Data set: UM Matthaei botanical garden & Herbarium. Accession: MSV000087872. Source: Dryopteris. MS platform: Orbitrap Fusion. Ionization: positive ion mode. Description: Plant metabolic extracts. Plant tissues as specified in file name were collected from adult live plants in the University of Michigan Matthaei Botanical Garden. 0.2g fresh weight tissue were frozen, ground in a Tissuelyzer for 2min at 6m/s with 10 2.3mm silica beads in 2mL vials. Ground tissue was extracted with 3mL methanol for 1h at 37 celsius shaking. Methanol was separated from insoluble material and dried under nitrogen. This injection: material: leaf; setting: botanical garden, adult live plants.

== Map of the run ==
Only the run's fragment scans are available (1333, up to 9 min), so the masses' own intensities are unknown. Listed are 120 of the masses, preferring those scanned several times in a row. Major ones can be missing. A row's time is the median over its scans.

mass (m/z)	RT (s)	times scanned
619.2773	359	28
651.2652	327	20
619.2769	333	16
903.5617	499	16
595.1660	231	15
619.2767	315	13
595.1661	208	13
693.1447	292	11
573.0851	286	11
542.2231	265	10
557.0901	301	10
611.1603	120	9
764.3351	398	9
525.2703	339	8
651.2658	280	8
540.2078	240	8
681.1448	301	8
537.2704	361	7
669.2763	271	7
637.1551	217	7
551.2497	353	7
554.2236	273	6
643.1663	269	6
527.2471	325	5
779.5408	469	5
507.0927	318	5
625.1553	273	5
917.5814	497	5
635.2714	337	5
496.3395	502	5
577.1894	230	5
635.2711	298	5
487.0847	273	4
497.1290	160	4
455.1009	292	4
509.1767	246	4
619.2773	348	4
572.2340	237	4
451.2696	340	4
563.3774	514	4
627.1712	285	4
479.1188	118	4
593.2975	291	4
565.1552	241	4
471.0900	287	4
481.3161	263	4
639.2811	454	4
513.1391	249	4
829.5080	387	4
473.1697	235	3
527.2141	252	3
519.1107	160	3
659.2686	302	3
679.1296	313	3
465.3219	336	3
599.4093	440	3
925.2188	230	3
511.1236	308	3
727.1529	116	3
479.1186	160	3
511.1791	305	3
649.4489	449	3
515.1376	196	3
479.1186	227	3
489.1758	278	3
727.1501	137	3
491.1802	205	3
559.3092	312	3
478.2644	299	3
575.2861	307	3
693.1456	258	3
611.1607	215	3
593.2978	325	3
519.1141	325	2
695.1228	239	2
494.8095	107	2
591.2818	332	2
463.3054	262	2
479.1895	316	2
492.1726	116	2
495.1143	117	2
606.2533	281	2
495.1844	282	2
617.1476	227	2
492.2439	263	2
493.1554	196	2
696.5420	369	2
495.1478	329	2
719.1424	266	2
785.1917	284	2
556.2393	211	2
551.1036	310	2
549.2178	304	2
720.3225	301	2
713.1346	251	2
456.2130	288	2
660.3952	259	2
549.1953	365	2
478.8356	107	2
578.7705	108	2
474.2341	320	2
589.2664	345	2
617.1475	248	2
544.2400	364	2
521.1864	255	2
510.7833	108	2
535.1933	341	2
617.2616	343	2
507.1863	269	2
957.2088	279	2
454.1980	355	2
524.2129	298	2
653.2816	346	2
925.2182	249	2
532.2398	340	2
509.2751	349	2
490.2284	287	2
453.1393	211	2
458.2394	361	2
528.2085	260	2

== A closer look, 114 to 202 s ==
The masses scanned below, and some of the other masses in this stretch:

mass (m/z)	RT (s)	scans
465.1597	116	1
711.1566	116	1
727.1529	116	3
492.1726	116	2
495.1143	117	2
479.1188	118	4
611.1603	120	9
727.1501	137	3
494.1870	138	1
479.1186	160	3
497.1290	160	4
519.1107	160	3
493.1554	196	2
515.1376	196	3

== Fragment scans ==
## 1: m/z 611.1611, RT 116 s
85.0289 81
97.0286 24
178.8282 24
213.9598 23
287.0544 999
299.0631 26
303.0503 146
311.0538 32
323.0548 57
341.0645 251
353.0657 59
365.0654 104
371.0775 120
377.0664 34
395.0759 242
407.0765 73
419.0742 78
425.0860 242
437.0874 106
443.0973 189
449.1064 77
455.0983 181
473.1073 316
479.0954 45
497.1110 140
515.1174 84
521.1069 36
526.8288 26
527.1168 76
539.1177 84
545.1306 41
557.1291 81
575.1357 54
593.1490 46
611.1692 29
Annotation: Fragments: 473.1073 C23H21O11+, 287.0544 C15H11O6+. The ion is C27H31O16+. Estimated probability 1.00.

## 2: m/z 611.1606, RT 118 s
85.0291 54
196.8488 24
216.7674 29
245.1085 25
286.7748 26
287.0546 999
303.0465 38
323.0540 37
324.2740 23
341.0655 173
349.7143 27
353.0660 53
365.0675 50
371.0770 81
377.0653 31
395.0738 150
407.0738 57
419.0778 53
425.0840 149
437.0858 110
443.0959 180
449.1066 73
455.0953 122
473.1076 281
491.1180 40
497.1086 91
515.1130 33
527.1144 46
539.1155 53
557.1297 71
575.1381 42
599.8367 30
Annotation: Fragments: 473.1076 C23H21O11+, 341.0655 C18H13O7+, 287.0546 C15H11O6+. The ion is C27H31O16+. Estimated probability 1.00.

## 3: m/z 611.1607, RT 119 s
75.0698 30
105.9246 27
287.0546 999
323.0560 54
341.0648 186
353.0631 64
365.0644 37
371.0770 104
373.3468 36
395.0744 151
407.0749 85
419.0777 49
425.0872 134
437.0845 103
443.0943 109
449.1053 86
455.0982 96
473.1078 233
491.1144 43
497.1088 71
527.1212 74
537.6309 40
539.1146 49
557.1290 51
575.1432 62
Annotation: Peaks explained: 473.1078 C23H21O11+, 341.0648 C18H13O7+, 287.0546 C15H11O6+. The ion is C27H31O16+. Estimated probability 1.00.

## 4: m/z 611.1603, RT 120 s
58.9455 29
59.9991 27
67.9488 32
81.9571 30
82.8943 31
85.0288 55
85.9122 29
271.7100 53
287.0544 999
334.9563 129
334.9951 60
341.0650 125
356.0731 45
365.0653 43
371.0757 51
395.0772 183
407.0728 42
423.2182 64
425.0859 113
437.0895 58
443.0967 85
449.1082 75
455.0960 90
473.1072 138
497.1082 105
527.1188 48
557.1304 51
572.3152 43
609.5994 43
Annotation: The ion is C27H31O16+. Estimated probability 1.00.

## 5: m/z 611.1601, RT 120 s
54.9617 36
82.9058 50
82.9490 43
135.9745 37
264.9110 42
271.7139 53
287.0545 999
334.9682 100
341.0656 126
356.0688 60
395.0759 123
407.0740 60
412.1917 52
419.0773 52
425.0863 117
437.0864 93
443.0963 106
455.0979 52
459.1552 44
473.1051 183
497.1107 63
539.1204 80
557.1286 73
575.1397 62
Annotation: Assigned ions: 443.0963 C22H19O10+, 341.0656 C18H13O7+, 287.0545 C15H11O6+. The ion is C27H31O16+. Estimated probability 1.00.

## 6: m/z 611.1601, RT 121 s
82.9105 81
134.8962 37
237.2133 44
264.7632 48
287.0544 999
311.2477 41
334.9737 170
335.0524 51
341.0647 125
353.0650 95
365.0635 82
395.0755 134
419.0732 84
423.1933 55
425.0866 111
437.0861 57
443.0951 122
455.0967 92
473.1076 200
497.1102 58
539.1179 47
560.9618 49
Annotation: Fragment formulas: 473.1076 C23H21O11+, 353.0650 C19H13O7+, 341.0647 C18H13O7+, 287.0544 C15H11O6+. The ion is C27H31O16+. Estimated probability 1.00.

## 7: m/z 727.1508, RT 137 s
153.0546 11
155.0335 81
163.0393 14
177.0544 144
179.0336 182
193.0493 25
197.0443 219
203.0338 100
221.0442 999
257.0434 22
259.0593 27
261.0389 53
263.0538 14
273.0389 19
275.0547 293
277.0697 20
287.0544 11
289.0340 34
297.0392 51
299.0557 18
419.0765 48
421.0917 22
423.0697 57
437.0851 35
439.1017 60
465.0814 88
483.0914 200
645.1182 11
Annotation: Assigned product ions: 275.0547 C14H11O6+, 221.0442 C11H9O5+. C34H31O18+; most likely C34H30O18 as [M+H]+. No structure assigned. Estimated probability 0.84.

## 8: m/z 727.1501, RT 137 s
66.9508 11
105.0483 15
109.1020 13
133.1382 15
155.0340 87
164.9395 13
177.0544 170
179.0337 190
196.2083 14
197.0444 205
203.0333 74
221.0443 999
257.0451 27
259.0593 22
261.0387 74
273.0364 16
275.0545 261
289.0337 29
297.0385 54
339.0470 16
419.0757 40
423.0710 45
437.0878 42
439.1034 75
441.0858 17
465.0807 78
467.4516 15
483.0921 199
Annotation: Assigned product ions: 483.0921 C24H19O11+, 275.0545 C14H11O6+, 221.0443 C11H9O5+, 197.0444 C9H9O5+. C34H31O18+; most likely C34H30O18 as [M+H]+. No structure assigned. Estimated probability 0.84.

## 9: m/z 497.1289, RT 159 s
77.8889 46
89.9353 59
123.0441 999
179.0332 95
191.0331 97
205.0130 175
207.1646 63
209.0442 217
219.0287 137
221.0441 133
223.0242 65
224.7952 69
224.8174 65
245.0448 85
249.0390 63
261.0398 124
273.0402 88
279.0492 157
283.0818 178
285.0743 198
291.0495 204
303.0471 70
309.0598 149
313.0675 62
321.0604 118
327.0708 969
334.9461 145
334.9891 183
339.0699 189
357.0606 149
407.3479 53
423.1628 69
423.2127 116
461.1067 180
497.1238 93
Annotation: Peaks explained: 327.0708 C14H15O9+, 291.0495 C14H11O7+, 209.0442 C10H9O5+, 123.0441 C7H7O2+. C22H25O13+; most likely C22H24O13 as [M+H]+. No structure assigned. Estimated probability 0.95.

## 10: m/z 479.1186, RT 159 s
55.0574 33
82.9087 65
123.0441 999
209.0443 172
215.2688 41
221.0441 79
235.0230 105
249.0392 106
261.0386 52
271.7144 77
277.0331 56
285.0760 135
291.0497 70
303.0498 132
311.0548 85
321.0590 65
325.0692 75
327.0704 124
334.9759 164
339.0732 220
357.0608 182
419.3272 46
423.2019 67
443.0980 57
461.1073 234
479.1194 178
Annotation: Comes out with scan 9, and the two masses fit one molecule, C22H24O13, as [M+H]+ there and [M+H-H2O]+ here. So this ion is probably C22H23O12+.

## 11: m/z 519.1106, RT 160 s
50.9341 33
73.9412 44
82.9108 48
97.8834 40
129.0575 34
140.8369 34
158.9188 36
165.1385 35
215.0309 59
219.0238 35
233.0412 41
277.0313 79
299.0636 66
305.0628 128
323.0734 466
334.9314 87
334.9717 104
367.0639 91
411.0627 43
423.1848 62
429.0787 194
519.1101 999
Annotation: Appears at about the same time as scan 9, and the two masses fit one molecule, C22H24O13, as [M+H]+ there and [M+Na]+ here. So this ion is probably C22H24NaO13+.

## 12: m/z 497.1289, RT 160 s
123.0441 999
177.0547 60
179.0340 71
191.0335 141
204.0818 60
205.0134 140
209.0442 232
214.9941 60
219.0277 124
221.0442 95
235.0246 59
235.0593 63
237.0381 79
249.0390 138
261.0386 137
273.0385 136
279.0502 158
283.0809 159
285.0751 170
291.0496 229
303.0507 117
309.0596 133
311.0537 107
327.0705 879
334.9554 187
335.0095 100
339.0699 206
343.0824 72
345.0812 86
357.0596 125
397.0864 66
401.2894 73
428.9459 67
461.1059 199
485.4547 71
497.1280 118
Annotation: Peaks explained: 327.0705 C14H15O9+, 291.0496 C14H11O7+, 209.0442 C10H9O5+, 123.0441 C7H7O2+. C22H25O13+; most likely C22H24O13 as [M+H]+. No structure assigned. Estimated probability 0.95.

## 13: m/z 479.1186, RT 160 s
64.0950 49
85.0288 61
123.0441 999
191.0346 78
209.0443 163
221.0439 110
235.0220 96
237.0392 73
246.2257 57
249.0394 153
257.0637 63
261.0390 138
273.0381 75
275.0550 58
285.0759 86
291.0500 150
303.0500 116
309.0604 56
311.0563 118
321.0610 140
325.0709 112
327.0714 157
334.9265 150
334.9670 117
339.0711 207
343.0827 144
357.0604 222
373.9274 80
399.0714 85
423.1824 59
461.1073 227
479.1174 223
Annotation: Appears at about the same time as scan 9, and together they fit one molecule, C22H24O13, as [M+H]+ there and [M+H-H2O]+ here. So this ion is probably C22H23O12+.

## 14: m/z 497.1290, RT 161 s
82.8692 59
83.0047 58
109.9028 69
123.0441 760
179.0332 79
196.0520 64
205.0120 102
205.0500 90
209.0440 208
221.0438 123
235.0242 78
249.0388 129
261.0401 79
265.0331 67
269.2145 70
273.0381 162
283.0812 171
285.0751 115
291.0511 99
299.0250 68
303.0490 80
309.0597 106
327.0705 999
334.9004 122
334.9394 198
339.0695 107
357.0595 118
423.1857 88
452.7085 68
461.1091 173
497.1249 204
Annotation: Peaks explained: 461.1091 C22H21O11+, 327.0705 C14H15O9+, 209.0440 C10H9O5+, 123.0441 C7H7O2+. C22H25O13+; most likely C22H24O13 as [M+H]+. No structure assigned. Estimated probability 0.93.

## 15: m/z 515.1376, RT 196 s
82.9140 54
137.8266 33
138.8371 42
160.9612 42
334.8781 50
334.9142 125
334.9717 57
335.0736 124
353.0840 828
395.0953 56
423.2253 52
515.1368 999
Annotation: Neutral losses: C6H10O5 to 353.0840, C6H12O6 to 335.0736. Tentatively 6-O-Vanilloylsucrose, COc1cc(C(=O)OCC2OC(OC3(CO)OC(CO)C(O)C3O)C(O)C(O)C2O)ccc1O or a related isomer (C20H28O14, [M+Na]+). This scan alone may not settle the call. Estimated probability 0.53.

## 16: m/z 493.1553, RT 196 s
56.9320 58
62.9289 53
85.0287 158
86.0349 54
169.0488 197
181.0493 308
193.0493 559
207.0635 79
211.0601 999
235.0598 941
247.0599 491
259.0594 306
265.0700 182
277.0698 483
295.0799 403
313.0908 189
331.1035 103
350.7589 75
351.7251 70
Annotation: Comes out with scan 15, and the two masses fit one molecule, C20H28O14, as [M+Na]+ there and [M+H]+ here. So this ion is probably C20H29O14+.
Structure candidates for C20H28O14 [M+H]+, most likely first:
- CC(=O)c1c(O)cc(O)c(C2OC(CO)C(O)C(O)C2O)c1OC1OC(CO)C(O)C(O)C1O (in silico), p=0.05
- CC(=O)c1c(O)cc(OC2OC(CO)C(O)C(O)C2O)c(C2OC(CO)C(O)C(O)C2O)c1O (in silico), p=0.04
- CC(=O)c1c(OC2OC(CO)C(O)C(O)C2O)cc(O)c(C2OC(CO)C(O)C(O)C2O)c1O, p=0.03
- other, p=0.88

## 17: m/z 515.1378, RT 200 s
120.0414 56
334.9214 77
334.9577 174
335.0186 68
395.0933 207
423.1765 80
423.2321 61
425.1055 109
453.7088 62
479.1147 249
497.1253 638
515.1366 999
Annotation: Peaks explained: 497.1253 C20H26NaO13+, 425.1055 C17H22NaO11+. C20H28NaO14+; most likely C20H28O14 as [M+Na]+. No structure assigned. Estimated probability 0.92. Class: Organooxygen compounds.

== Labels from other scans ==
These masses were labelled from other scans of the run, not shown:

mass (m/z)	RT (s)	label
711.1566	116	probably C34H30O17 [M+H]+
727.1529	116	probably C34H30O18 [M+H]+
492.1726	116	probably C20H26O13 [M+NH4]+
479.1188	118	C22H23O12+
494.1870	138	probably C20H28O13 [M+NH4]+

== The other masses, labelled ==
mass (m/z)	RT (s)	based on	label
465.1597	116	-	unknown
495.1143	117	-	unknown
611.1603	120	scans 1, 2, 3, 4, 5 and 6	C27H31O16+
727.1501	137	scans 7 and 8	probably C34H30O18 [M+H]+
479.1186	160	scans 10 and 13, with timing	probably [M+H-H2O]+ of the molecule that gives 497.1290 (C22H24O13)
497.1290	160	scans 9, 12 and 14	probably C22H24O13 [M+H]+
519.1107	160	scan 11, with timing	probably [M+Na]+ of the molecule that gives 497.1290 (C22H24O13)
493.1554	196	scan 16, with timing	probably [M+H]+ of the molecule that gives 515.1376 (tentatively 6-O-Vanilloylsucrose or an isomer)
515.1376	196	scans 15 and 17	tentatively 6-O-Vanilloylsucrose or an isomer, C20H28O14 [M+Na]+

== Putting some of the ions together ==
- At 160 s, 3 masses probably come from one molecule, C22H24O13: 497.1290 [M+H]+, 519.1107 [M+Na]+ and 479.1186 [M+H-H2O]+.
- At 196 s, 2 masses probably come from one molecule, tentatively 6-O-Vanilloylsucrose or an isomer (C20H28O14): 515.1376 [M+Na]+ and 493.1554 [M+H]+.